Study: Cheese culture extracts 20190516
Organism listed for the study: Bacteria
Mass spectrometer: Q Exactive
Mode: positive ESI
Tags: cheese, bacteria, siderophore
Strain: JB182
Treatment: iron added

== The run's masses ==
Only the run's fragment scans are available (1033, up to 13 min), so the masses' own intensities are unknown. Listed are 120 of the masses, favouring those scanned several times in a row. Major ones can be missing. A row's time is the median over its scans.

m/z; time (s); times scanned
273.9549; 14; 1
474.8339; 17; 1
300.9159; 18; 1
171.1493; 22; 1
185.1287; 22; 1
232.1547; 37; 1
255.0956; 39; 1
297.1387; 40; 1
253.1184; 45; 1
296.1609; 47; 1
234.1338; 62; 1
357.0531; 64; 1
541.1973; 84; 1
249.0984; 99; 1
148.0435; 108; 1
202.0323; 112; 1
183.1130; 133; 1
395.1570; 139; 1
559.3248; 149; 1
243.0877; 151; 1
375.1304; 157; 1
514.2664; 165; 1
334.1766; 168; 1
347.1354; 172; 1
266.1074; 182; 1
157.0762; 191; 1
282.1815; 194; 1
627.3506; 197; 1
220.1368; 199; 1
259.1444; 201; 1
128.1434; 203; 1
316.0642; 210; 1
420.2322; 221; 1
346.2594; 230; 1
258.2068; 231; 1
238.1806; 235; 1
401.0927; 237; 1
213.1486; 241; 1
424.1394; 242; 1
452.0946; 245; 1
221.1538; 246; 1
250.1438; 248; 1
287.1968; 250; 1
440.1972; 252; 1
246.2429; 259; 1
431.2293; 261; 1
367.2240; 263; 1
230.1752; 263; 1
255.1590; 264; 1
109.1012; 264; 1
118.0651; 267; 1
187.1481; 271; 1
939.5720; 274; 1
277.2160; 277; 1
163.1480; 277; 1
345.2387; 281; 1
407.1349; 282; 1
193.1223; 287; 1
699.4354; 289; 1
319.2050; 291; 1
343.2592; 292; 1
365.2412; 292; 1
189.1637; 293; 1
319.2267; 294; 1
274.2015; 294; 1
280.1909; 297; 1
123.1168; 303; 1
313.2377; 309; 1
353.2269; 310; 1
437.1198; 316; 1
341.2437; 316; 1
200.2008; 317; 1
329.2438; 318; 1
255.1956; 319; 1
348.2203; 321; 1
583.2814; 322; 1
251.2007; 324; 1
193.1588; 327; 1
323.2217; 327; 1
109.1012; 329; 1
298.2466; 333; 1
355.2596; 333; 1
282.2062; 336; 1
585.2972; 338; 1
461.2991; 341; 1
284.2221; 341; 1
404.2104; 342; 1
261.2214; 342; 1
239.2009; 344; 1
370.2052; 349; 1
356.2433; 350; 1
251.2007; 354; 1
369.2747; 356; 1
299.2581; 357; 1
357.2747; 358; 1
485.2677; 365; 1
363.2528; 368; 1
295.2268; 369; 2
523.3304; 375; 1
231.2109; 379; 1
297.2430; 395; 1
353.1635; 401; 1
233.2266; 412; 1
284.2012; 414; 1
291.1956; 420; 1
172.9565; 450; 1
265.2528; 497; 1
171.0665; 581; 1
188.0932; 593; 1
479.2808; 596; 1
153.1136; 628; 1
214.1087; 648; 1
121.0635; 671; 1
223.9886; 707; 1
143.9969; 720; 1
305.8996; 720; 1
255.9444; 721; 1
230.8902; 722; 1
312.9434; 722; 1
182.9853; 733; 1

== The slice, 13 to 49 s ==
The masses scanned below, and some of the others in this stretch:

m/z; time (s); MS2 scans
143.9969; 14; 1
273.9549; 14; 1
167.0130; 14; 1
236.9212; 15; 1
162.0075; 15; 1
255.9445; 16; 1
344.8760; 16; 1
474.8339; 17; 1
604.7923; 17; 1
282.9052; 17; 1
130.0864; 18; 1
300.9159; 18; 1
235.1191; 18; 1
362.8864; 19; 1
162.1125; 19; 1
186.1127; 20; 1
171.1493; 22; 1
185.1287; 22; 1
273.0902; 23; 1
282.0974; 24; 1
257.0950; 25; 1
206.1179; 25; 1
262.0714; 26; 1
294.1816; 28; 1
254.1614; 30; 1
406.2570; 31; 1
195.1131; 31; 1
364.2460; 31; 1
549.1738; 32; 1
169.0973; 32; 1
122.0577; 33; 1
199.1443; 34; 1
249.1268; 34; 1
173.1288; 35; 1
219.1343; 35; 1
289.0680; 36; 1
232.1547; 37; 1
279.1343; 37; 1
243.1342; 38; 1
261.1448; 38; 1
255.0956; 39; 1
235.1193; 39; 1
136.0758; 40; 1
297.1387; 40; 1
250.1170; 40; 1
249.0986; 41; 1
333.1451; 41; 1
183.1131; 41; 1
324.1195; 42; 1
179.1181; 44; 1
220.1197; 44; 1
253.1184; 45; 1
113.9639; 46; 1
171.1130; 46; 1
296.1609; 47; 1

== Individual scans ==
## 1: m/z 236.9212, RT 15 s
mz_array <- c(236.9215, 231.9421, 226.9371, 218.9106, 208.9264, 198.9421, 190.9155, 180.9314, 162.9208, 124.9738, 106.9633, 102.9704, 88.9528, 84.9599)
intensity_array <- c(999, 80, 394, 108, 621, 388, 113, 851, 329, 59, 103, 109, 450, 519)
Likely inorganic or metal-containing ion. Confidence 0.80.

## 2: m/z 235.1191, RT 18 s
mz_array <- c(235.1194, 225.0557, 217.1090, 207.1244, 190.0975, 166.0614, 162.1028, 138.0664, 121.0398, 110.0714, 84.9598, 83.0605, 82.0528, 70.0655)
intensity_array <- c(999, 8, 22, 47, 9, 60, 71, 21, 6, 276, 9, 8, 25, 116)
Level 2: Cyclo(his-pro) | C11H14N4O2 | [M+H]+ | O=C1NC(Cc2cnc[nH]2)C(=O)N2CCCC12.
Peak formulas, by exact mass:
- m/z 235.1194 C11H15N4O2+ (precursor)
- m/z 217.1090 C11H13N4O+
- m/z 207.1244 C10H15N4O+
- m/z 190.0975 C10H12N3O+
- m/z 166.0614 C7H8N3O2+
- m/z 162.1028 C9H12N3+
- m/z 138.0664 C6H8N3O+
- m/z 110.0714 C5H8N3+
- m/z 70.0655 C4H8N+

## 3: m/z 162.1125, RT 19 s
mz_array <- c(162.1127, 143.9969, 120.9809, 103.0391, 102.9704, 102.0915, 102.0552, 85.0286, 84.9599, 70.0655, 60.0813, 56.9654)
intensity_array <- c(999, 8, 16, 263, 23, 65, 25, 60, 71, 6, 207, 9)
The ion is C7H16NO3+. Confidence 1.00.
Peak formulas, by exact mass:
- m/z 162.1127 C7H16NO3+ (precursor)
- m/z 103.0391 C4H7O3+
- m/z 102.0915 C5H12NO+
- m/z 102.0552 C4H8NO2+
- m/z 85.0286 C4H5O2+
- m/z 60.0813 C3H10N+

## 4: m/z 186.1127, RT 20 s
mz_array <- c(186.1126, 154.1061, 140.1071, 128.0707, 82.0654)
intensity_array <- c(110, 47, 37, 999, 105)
The ion is C9H16NO3+. Confidence 1.00.
Peak formulas, by exact mass:
- m/z 186.1126 C9H16NO3+ (precursor)
- m/z 128.0707 C6H10NO2+
- m/z 82.0654 C5H8N+

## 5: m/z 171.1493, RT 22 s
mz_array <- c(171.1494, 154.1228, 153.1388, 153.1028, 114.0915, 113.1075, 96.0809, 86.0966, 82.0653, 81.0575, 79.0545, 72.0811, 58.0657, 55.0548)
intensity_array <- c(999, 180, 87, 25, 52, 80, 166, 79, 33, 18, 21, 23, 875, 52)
Likely formula C9H18N2O ([M+H]+, ion C9H19N2O+). Confidence 0.98.
Ranked candidates for C9H18N2O [M+H]+:
- 38% CC1(C)CC(=NO)CC(C)(C)N1
- 62% something else
Peak formulas, by exact mass:
- m/z 171.1494 C9H19N2O+ (precursor)
- m/z 154.1228 C9H16NO+
- m/z 153.1388 C9H17N2+
- m/z 114.0915 C6H12NO+
- m/z 113.1075 C6H13N2+
- m/z 96.0809 C6H10N+
- m/z 86.0966 C5H12N+
- m/z 58.0657 C3H8N+
- m/z 55.0548 C4H7+

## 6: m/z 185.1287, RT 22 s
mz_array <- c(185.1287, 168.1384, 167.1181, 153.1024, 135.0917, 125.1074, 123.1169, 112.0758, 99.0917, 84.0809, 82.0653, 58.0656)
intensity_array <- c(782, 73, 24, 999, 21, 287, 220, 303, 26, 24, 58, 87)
The ion is C9H17N2O2+. Confidence 0.99.
Peak formulas, by exact mass:
- m/z 185.1287 C9H17N2O2+ (precursor)
- m/z 153.1024 C8H13N2O+
- m/z 125.1074 C7H13N2+
- m/z 112.0758 C6H10NO+
- m/z 82.0653 C5H8N+
- m/z 58.0656 C3H8N+

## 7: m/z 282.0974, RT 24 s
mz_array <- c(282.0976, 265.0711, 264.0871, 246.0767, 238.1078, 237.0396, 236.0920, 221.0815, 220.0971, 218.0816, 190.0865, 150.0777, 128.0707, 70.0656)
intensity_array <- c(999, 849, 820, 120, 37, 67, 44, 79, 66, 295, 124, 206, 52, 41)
The ion is C13H16NO6+. Confidence 0.98.
Peak formulas, by exact mass:
- m/z 282.0976 C13H16NO6+ (precursor)
- m/z 265.0711 C13H13O6+
- m/z 264.0871 C13H14NO5+
- m/z 246.0767 C13H12NO4+
- m/z 238.1078 C12H16NO4+
- m/z 237.0396 C11H9O6+
- m/z 236.0920 C12H14NO4+
- m/z 221.0815 C12H13O4+
- m/z 220.0971 C12H14NO3+
- m/z 218.0816 C12H12NO3+
- m/z 190.0865 C11H12NO2+
- m/z 128.0707 C6H10NO2+
- m/z 70.0656 C4H8N+

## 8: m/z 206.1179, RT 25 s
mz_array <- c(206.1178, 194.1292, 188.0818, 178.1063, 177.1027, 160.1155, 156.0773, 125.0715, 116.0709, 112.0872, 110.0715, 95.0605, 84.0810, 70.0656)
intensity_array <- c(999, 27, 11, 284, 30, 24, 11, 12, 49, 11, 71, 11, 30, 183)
Best ion formula, uncertain: C12H16NO2+.

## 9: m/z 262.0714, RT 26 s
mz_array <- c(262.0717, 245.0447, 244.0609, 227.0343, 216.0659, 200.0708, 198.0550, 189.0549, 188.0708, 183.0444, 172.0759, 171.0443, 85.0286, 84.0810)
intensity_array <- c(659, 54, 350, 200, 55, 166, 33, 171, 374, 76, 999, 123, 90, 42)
Likely formula C13H11NO5 ([M+H]+, ion C13H12NO5+). Confidence 0.76.
Peak formulas, by exact mass:
- m/z 262.0717 C13H12NO5+ (precursor)
- m/z 245.0447 C13H9O5+
- m/z 244.0609 C13H10NO4+
- m/z 227.0343 C13H7O4+
- m/z 216.0659 C12H10NO3+
- m/z 200.0708 C12H10NO2+
- m/z 189.0549 C11H9O3+
- m/z 188.0708 C11H10NO2+
- m/z 183.0444 C12H7O2+
- m/z 172.0759 C11H10NO+
- m/z 171.0443 C11H7O2+
- m/z 85.0286 C4H5O2+

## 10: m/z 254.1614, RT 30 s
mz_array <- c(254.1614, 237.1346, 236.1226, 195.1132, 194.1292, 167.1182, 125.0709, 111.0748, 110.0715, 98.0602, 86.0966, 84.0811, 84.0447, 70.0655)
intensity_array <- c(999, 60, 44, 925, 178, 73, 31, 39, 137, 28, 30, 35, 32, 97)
The ion is C11H20N5O2+. Confidence 1.00.
Peak formulas, by exact mass:
- m/z 254.1614 C11H20N5O2+ (precursor)
- m/z 237.1346 C11H17N4O2+
- m/z 195.1132 C10H15N2O2+
- m/z 194.1292 C10H16N3O+
- m/z 167.1182 C9H15N2O+
- m/z 110.0715 C5H8N3+
- m/z 70.0655 C4H8N+

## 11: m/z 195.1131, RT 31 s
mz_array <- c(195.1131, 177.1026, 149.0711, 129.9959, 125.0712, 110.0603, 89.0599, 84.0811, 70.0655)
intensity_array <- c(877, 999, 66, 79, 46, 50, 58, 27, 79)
The ion is C10H15N2O2+. Confidence 0.99.
Peak formulas, by exact mass:
- m/z 195.1131 C10H15N2O2+ (precursor)
- m/z 177.1026 C10H13N2O+
- m/z 149.0711 C8H9N2O+
- m/z 125.0712 C6H9N2O+
- m/z 110.0603 C6H8NO+
- m/z 70.0655 C4H8N+

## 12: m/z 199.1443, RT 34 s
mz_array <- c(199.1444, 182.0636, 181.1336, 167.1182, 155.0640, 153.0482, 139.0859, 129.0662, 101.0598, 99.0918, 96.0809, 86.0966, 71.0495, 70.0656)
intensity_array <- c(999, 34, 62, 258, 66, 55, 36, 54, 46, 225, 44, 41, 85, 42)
The ion is C10H19N2O2+. Confidence 0.97.
Peak formulas, by exact mass:
- m/z 199.1444 C10H19N2O2+ (precursor)
- m/z 181.1336 C10H17N2O+
- m/z 167.1182 C9H15N2O+
- m/z 139.0859 C7H11N2O+
- m/z 129.0662 C5H9N2O2+
- m/z 101.0598 C5H9O2+
- m/z 99.0918 C5H11N2+
- m/z 96.0809 C6H10N+
- m/z 86.0966 C5H12N+
- m/z 71.0495 C4H7O+
- m/z 70.0656 C4H8N+

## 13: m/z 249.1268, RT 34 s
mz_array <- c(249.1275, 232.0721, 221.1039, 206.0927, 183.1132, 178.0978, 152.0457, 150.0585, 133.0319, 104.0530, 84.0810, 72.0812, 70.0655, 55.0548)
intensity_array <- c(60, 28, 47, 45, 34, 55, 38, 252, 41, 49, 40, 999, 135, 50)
[M+H]+ of C10H20N2O3S; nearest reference CSCCC(NC(=O)C(N)C(C)C)C(=O)O, or a close isomer.
Peak formulas, by exact mass:
- m/z 249.1275 C10H21N2O3S+ (precursor)
- m/z 150.0585 C5H12NO2S+
- m/z 133.0319 C5H9O2S+
- m/z 104.0530 C4H10NS+
- m/z 84.0810 C5H10N+
- m/z 72.0812 C4H10N+
- m/z 70.0655 C4H8N+
- m/z 55.0548 C4H7+

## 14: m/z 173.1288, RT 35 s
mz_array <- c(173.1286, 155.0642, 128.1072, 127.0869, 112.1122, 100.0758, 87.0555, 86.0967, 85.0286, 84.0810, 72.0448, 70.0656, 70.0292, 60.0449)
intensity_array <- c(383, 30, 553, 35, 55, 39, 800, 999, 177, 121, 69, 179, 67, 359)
The ion is C8H17N2O2+. May be an in-source fragment. Confidence 1.00.
Peak formulas, by exact mass:
- m/z 173.1286 C8H17N2O2+ (precursor)
- m/z 128.1072 C7H14NO+
- m/z 112.1122 C7H14N+
- m/z 87.0555 C3H7N2O+
- m/z 86.0967 C5H12N+
- m/z 85.0286 C4H5O2+
- m/z 84.0810 C5H10N+
- m/z 72.0448 C3H6NO+
- m/z 70.0656 C4H8N+
- m/z 70.0292 C3H4NO+
- m/z 60.0449 C2H6NO+

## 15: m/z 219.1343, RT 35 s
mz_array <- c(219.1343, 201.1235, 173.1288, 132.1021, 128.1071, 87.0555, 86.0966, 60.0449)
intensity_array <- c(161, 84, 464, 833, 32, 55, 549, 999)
Putatively Serylleucine (C9H18N2O4, [M+H]+): CC(C)CC(NC(=O)C(N)CO)C(=O)O A positional isomer or stereoisomer could give the same spectrum.
Peak formulas, by exact mass:
- m/z 219.1343 C9H19N2O4+ (precursor)
- m/z 201.1235 C9H17N2O3+
- m/z 173.1288 C8H17N2O2+
- m/z 132.1021 C6H14NO2+
- m/z 128.1071 C7H14NO+
- m/z 87.0555 C3H7N2O+
- m/z 86.0966 C5H12N+
- m/z 60.0449 C2H6NO+

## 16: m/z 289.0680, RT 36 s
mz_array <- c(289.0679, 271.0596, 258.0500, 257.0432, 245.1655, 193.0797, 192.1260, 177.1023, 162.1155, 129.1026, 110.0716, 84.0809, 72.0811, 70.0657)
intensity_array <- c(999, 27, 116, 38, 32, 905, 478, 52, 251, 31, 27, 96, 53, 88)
Formula candidates: C11H17N2O3S2+ 0.78. The first would be C11H16N2O3S2 as [M+H]+. Under C11H17N2O3S2+: assigned ions: 193.0797 C10H13N2S+, 177.1023 C10H13N2O+, 84.0809 C5H10N+, 72.0811 C4H10N+, 70.0657 C4H8N+.

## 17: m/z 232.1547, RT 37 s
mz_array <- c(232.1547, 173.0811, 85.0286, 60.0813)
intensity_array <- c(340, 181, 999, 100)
CAR 4:0, C11H22NO4, [M]+ (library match).
Peak formulas, by exact mass:
- m/z 232.1547 C11H22NO4+ (precursor)
- m/z 173.0811 C8H13O4+
- m/z 85.0286 C4H5O2+
- m/z 60.0813 C3H10N+

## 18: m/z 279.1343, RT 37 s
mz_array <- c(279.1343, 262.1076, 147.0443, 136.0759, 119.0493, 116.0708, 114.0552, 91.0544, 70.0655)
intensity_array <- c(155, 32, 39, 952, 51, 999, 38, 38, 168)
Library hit: tyrosyl-proline; C14H18N2O4; [M+H]+; NC(Cc1ccc(O)cc1)C(=O)N1CCCC1C(=O)O.
Peak formulas, by exact mass:
- m/z 279.1343 C14H19N2O4+ (precursor)
- m/z 262.1076 C14H16NO4+
- m/z 147.0443 C9H7O2+
- m/z 136.0759 C8H10NO+ tyrosine immonium
- m/z 119.0493 C8H7O+
- m/z 116.0708 C5H10NO2+ (piece *N1CCCC1C(=O)O)
- m/z 114.0552 C5H8NO2+ (piece *N1CCCC1C(=O)O)
- m/z 91.0544 C7H7+ benzyl/tropylium
- m/z 70.0655 C4H8N+ pyrrolinium (proline/pyrrolidine immonium)

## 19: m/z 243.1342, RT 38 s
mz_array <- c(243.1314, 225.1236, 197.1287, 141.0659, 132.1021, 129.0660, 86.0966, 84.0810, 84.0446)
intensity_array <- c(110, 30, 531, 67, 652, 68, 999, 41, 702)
The ion is C11H19N2O4+. Confidence 1.00.
Peak formulas, by exact mass:
- m/z 243.1314 C11H19N2O4+ (precursor)
- m/z 197.1287 C10H17N2O2+
- m/z 141.0659 C6H9N2O2+
- m/z 132.1021 C6H14NO2+
- m/z 129.0660 C5H9N2O2+
- m/z 86.0966 C5H12N+
- m/z 84.0810 C5H10N+
- m/z 84.0446 C4H6NO+

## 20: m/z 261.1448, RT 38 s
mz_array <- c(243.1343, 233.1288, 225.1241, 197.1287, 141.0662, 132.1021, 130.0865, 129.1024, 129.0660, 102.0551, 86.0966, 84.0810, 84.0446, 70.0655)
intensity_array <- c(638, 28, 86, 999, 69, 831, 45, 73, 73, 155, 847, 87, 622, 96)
The ion is C11H21N2O5+. Confidence 1.00.
Peak formulas, by exact mass:
- m/z 243.1343 C11H19N2O4+
- m/z 225.1241 C11H17N2O3+
- m/z 197.1287 C10H17N2O2+
- m/z 141.0662 C6H9N2O2+
- m/z 132.1021 C6H14NO2+
- m/z 130.0865 C6H12NO2+
- m/z 129.1024 C6H13N2O+
- m/z 129.0660 C5H9N2O2+
- m/z 102.0551 C4H8NO2+
- m/z 86.0966 C5H12N+
- m/z 84.0810 C5H10N+
- m/z 84.0446 C4H6NO+
- m/z 70.0655 C4H8N+

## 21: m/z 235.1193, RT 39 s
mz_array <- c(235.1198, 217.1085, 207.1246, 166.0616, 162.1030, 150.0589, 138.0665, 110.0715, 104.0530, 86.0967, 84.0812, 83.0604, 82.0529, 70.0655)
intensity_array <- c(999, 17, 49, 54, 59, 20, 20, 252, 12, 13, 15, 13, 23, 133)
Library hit: Cyclo(his-pro); C11H14N4O2; [M+H]+; O=C1NC(Cc2cnc[nH]2)C(=O)N2CCCC12.
Peak formulas, by exact mass:
- m/z 235.1198 C11H15N4O2+ (precursor)
- m/z 217.1085 C11H13N4O+
- m/z 207.1246 C10H15N4O+
- m/z 166.0616 C7H8N3O2+
- m/z 162.1030 C9H12N3+
- m/z 138.0665 C6H8N3O+
- m/z 110.0715 C5H8N3+
- m/z 70.0655 C4H8N+

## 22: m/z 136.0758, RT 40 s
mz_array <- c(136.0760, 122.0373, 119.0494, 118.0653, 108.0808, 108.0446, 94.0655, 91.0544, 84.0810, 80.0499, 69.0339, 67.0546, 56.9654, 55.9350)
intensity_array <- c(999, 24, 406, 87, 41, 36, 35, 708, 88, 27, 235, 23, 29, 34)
The ion is C8H10NO+. Confidence 1.00.
Peak formulas, by exact mass:
- m/z 136.0760 C8H10NO+ (precursor)
- m/z 119.0494 C8H7O+
- m/z 118.0653 C8H8N+
- m/z 108.0808 C7H10N+
- m/z 108.0446 C6H6NO+
- m/z 94.0655 C6H8N+
- m/z 91.0544 C7H7+
- m/z 69.0339 C4H5O+

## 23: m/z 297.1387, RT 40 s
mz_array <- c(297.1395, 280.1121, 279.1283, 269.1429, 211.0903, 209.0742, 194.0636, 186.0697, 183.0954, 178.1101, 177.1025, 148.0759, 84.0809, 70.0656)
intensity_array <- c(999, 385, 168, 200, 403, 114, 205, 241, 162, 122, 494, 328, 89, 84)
Formula candidates: C13H21N4O2S+ 0.60. The first would be C13H20N4O2S as [M+H]+. Under C13H21N4O2S+: assigned ions: 280.1121 C13H18N3O2S+, 279.1283 C13H19N4OS+, 269.1429 C12H21N4OS+, 211.0903 C10H15N2OS+, 209.0742 C10H13N2OS+, 194.0636 C10H12NOS+, 186.0697 C7H12N3OS+, 183.0954 C9H15N2S+, 177.1025 C10H13N2O+, 148.0759 C9H10NO+, 84.0809 C5H10N+, 70.0656 C4H8N+. Precursor loses NH3 to 280.1121, H2O to 279.1283, CO to 269.1429.

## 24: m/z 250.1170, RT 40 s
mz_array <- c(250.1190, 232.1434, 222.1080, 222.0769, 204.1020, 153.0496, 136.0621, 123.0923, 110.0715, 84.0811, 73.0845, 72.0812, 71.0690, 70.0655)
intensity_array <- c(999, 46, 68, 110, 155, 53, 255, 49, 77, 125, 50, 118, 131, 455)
Low-mass fragments fit 123.0923 C7H11N2+, 110.0715 C5H8N3+, 84.0811 C5H10N+, 72.0812 C4H10N+, 70.0655 C4H8N+.

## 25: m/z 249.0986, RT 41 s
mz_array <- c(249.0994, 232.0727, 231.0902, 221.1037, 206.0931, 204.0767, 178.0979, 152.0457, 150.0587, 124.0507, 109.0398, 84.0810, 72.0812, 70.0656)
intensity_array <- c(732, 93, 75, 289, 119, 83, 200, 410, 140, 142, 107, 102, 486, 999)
The ion is C11H13N4O3+. Confidence 0.98. Likely class: Carboxylic acids and derivatives.
Peak formulas, by exact mass:
- m/z 249.0994 C11H13N4O3+ (precursor)
- m/z 232.0727 C11H10N3O3+
- m/z 221.1037 C10H13N4O2+
- m/z 206.0931 C10H12N3O2+
- m/z 204.0767 C10H10N3O2+
- m/z 178.0979 C9H12N3O+
- m/z 152.0457 C6H6N3O2+
- m/z 124.0507 C5H6N3O+
- m/z 109.0398 C5H5N2O+
- m/z 84.0810 C5H10N+
- m/z 70.0656 C4H8N+

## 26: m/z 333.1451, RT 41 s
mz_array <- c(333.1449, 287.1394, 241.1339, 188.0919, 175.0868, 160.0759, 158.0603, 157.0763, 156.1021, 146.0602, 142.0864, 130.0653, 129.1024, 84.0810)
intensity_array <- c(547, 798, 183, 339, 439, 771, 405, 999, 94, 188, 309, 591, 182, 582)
Likely formula C17H20N2O5 ([M+H]+, ion C17H21N2O5+). Confidence 0.77.
Ranked candidates for C17H20N2O5 [M+H]+:
- 12% CC(C)CC1(C(=O)O)NC(C(=O)O)CC12C(=O)Nc1ccccc12 (in silico)
- 88% something else
Peak formulas, by exact mass:
- m/z 333.1449 C17H21N2O5+ (precursor)
- m/z 287.1394 C16H19N2O3+
- m/z 241.1339 C15H17N2O+
- m/z 188.0919 C8H14NO4+
- m/z 175.0868 C10H11N2O+
- m/z 160.0759 C10H10NO+
- m/z 158.0603 C10H8NO+
- m/z 157.0763 C10H9N2+
- m/z 156.1021 C8H14NO2+
- m/z 146.0602 C9H8NO+
- m/z 142.0864 C7H12NO2+
- m/z 130.0653 C9H8N+
- m/z 129.1024 C6H13N2O+
- m/z 84.0810 C5H10N+

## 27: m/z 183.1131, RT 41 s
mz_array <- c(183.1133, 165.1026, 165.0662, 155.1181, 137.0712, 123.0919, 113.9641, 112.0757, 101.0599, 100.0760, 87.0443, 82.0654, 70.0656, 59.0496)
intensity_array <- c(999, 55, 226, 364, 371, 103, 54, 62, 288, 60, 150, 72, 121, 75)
Best ion formula, uncertain: C9H15N2O2+. Confidence 0.86.
Peak formulas, by exact mass:
- m/z 183.1133 C9H15N2O2+ (precursor)
- m/z 165.1026 C9H13N2O+
- m/z 155.1181 C8H15N2O+
- m/z 137.0712 C7H9N2O+
- m/z 123.0919 C7H11N2+
- m/z 112.0757 C6H10NO+
- m/z 101.0599 C5H9O2+
- m/z 100.0760 C5H10NO+
- m/z 87.0443 C4H7O2+
- m/z 82.0654 C5H8N+
- m/z 70.0656 C4H8N+
- m/z 59.0496 C3H7O+

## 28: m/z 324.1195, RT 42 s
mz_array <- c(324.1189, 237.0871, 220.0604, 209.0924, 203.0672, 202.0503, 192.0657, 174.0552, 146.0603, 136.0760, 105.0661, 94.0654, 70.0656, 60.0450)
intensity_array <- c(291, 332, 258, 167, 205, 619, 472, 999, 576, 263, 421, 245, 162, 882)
Likely formula C14H17N3O6 ([M+H]+, ion C14H18N3O6+). Confidence 0.95.
Ranked candidates for C14H17N3O6 [M+H]+:
- 16% NC(CO)C(=O)NC(CC(=O)c1ccccc1NC=O)C(=O)O (in silico)
- 3% Nc1ccccc1C(=O)CC(NC(=O)C(N)CC(=O)O)C(=O)O (in silico)
- 81% something else
Peak formulas, by exact mass:
- m/z 324.1189 C14H18N3O6+ (precursor)
- m/z 237.0871 C11H13N2O4+
- m/z 220.0604 C11H10NO4+
- m/z 209.0924 C10H13N2O3+
- m/z 203.0672 C7H11N2O5+
- m/z 202.0503 C11H8NO3+
- m/z 192.0657 C10H10NO3+
- m/z 174.0552 C10H8NO2+
- m/z 146.0603 C9H8NO+
- m/z 136.0760 C8H10NO+
- m/z 105.0661 C3H9N2O2+
- m/z 94.0654 C6H8N+
- m/z 70.0656 C4H8N+
- m/z 60.0450 C2H6NO+

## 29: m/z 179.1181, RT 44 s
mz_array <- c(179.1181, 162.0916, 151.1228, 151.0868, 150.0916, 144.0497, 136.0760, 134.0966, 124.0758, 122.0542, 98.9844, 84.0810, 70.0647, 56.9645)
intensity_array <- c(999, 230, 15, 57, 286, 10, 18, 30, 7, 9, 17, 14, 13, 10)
The ion is C10H15N2O+. Confidence 1.00.
Peak formulas, by exact mass:
- m/z 179.1181 C10H15N2O+ (precursor)
- m/z 162.0916 C10H12NO+
- m/z 151.1228 C9H15N2+
- m/z 151.0868 C8H11N2O+
- m/z 150.0916 C9H12NO+
- m/z 136.0760 C8H10NO+
- m/z 134.0966 C9H12N+
- m/z 84.0810 C5H10N+
- m/z 70.0647 C4H8N+

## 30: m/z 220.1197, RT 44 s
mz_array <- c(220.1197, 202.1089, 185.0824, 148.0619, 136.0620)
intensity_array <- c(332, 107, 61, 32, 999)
Zeatin, CC(=CCNc1nc[nH]c2ncnc1-2)CO; C10H13N5O, [M+H]+. No standard was run. Confidence 0.93.
Ranked candidates for C10H13N5O [M+H]+:
- 93% Zeatin, CC(=CCNc1nc[nH]c2ncnc1-2)CO
- 7% something else
Peak formulas, by exact mass:
- m/z 220.1197 C10H14N5O+ (precursor)
- m/z 202.1089 C10H12N5+
- m/z 185.0824 C10H9N4+
- m/z 136.0620 C5H6N5+ protonated adenine

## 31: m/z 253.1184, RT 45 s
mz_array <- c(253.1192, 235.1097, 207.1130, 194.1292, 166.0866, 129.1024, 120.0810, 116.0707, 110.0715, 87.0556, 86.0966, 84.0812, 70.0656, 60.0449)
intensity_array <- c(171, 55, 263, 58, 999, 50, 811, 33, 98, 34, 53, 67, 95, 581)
Putatively Ser-phe (C12H16N2O4, [M+H]+): NC(CO)C(=O)NC(Cc1ccccc1)C(=O)O.
Peak formulas, by exact mass:
- m/z 253.1192 C12H17N2O4+ (precursor)
- m/z 207.1130 C11H15N2O2+
- m/z 166.0866 C9H12NO2+ (piece *NC(Cc1ccccc1)C(=O)O)
- m/z 129.1024 C6H13N2O+
- m/z 120.0810 C8H10N+ phenylalanine immonium
- m/z 87.0556 C3H7N2O+
- m/z 86.0966 C5H12N+
- m/z 84.0812 C5H10N+
- m/z 70.0656 C4H8N+
- m/z 60.0449 C2H6NO+

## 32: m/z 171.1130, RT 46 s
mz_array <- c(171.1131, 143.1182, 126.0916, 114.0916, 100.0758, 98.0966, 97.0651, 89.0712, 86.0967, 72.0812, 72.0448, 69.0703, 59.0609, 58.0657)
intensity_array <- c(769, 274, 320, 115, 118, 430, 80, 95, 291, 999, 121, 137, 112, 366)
The ion is C8H15N2O2+. Confidence 1.00.
Peak formulas, by exact mass:
- m/z 171.1131 C8H15N2O2+ (precursor)
- m/z 143.1182 C7H15N2O+
- m/z 126.0916 C7H12NO+
- m/z 114.0916 C6H12NO+
- m/z 100.0758 C5H10NO+
- m/z 98.0966 C6H12N+
- m/z 97.0651 C6H9O+
- m/z 89.0712 C3H9N2O+
- m/z 86.0967 C5H12N+
- m/z 72.0812 C4H10N+
- m/z 72.0448 C3H6NO+
- m/z 69.0703 C5H9+
- m/z 59.0609 C2H7N2+
- m/z 58.0657 C3H8N+

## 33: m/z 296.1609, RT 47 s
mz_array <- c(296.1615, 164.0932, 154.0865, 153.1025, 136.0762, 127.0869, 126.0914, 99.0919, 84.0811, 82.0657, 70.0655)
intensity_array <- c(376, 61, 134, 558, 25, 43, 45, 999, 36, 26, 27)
Best ion formula, uncertain: C14H22N3O4+. Confidence 0.59.
Peak formulas, by exact mass:
- m/z 296.1615 C14H22N3O4+ (precursor)
- m/z 154.0865 C8H12NO2+
- m/z 153.1025 C8H13N2O+
- m/z 127.0869 C6H11N2O+
- m/z 126.0914 C7H12NO+
- m/z 99.0919 C5H11N2+

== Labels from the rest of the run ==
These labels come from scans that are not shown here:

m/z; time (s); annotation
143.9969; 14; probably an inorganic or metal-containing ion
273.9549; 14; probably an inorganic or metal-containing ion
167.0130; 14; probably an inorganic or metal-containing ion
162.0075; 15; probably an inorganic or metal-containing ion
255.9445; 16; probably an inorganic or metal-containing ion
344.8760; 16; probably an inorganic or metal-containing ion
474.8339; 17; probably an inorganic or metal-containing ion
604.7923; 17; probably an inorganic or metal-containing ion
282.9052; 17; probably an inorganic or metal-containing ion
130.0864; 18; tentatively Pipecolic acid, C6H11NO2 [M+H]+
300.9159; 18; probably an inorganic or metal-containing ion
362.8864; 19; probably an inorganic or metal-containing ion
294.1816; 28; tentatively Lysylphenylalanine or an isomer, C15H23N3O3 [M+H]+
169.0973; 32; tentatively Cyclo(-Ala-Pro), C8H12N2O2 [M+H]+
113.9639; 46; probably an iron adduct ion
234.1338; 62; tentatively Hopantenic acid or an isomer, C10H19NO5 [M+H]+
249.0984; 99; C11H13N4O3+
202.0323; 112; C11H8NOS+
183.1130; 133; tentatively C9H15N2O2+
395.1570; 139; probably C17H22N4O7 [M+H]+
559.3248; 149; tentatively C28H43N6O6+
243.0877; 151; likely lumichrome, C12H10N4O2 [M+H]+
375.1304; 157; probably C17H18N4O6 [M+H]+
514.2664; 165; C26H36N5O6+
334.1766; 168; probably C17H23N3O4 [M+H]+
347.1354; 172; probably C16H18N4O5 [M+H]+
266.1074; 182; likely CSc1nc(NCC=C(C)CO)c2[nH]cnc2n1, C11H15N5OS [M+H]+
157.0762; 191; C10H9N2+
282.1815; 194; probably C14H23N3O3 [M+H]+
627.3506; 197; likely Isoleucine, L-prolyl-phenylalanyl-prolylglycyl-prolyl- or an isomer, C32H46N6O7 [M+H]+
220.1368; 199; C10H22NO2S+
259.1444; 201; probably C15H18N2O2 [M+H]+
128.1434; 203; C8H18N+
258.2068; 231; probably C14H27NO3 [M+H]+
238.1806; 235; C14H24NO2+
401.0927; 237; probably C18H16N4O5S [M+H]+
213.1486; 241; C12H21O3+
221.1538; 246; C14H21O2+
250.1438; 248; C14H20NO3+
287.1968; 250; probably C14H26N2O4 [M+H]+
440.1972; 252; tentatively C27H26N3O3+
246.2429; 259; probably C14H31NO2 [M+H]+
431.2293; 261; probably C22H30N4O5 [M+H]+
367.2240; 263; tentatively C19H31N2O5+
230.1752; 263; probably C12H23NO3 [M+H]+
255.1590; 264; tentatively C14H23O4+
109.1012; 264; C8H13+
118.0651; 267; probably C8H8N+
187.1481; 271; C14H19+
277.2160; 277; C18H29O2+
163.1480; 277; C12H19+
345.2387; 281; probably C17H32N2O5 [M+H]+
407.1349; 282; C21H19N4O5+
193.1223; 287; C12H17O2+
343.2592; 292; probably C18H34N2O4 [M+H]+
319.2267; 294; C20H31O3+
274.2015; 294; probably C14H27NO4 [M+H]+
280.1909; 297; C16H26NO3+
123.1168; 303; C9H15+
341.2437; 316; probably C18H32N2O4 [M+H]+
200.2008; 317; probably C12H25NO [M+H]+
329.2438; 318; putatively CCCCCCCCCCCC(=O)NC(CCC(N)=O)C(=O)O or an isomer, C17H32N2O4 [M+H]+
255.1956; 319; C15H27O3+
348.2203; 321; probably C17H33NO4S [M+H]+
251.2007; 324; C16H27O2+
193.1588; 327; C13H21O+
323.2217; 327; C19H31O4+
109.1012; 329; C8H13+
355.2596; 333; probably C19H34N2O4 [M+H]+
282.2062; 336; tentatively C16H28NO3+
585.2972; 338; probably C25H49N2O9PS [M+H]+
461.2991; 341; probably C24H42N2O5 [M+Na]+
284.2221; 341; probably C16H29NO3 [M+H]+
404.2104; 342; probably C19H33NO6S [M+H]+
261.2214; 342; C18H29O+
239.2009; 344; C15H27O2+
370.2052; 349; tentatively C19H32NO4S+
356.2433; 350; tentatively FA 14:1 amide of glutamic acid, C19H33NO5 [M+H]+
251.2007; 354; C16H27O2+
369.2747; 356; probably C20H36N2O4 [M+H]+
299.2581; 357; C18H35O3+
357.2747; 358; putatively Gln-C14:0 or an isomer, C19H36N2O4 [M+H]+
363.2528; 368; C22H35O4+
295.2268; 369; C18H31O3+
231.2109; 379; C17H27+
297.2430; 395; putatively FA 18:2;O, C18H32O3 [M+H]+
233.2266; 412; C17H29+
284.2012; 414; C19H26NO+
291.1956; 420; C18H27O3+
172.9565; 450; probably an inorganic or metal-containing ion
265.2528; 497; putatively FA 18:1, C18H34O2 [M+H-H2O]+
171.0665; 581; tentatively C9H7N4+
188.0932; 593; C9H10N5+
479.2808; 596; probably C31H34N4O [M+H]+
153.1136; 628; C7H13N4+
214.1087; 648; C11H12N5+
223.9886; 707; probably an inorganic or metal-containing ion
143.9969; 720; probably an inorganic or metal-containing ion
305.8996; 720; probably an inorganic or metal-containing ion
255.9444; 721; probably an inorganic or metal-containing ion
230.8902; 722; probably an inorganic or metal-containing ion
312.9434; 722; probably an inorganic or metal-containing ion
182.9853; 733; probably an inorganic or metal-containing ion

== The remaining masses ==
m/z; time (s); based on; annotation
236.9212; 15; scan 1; probably an inorganic or metal-containing ion
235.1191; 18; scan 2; putatively Cyclo(his-pro), C11H14N4O2 [M+H]+
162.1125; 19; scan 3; C7H16NO3+
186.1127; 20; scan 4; C9H16NO3+
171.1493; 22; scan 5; probably C9H18N2O [M+H]+
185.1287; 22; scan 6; C9H17N2O2+
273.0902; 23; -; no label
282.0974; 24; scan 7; C13H16NO6+
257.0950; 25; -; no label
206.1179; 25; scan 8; tentatively C12H16NO2+
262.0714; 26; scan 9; probably C13H11NO5 [M+H]+
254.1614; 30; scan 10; C11H20N5O2+
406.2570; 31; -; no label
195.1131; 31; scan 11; C10H15N2O2+
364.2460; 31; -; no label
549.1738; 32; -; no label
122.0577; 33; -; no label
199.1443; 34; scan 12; C10H19N2O2+
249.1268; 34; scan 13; tentatively CSCCC(NC(=O)C(N)C(C)C)C(=O)O or an isomer, C10H20N2O3S [M+H]+
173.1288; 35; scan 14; C8H17N2O2+
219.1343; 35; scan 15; putatively Serylleucine or an isomer, C9H18N2O4 [M+H]+
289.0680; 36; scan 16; no label
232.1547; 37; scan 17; putatively CAR 4:0, C11H22NO4 [M]+
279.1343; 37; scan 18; putatively tyrosyl-proline, C14H18N2O4 [M+H]+
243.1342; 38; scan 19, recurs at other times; C11H19N2O4+ (perhaps background, or a peak's tail)
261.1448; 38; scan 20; C11H21N2O5+
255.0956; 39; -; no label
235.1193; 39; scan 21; putatively Cyclo(his-pro), C11H14N4O2 [M+H]+
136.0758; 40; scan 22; C8H10NO+
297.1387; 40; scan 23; no label
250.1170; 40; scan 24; no label
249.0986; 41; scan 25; C11H13N4O3+
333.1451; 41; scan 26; probably C17H20N2O5 [M+H]+
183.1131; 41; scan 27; tentatively C9H15N2O2+
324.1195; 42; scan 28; probably C14H17N3O6 [M+H]+
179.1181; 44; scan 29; C10H15N2O+
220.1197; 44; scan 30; Zeatin, C10H13N5O [M+H]+
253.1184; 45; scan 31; putatively Ser-phe, C12H16N2O4 [M+H]+
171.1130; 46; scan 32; C8H15N2O2+
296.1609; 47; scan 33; tentatively C14H22N3O4+
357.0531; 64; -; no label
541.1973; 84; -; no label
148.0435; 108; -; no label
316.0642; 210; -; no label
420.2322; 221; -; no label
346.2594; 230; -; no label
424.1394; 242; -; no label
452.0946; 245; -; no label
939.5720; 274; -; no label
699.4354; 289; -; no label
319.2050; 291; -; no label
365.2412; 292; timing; probably [M+Na]+ of the molecule that gives 343.2592 (C18H34N2O4)
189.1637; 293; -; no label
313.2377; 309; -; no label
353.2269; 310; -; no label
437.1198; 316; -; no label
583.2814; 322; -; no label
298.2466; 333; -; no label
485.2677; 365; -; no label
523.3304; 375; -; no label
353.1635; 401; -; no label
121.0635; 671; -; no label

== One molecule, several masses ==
- At 292 s, 2 masses probably come from one molecule, C18H34N2O4: 343.2592 [M+H]+ and 365.2412 [M+Na]+.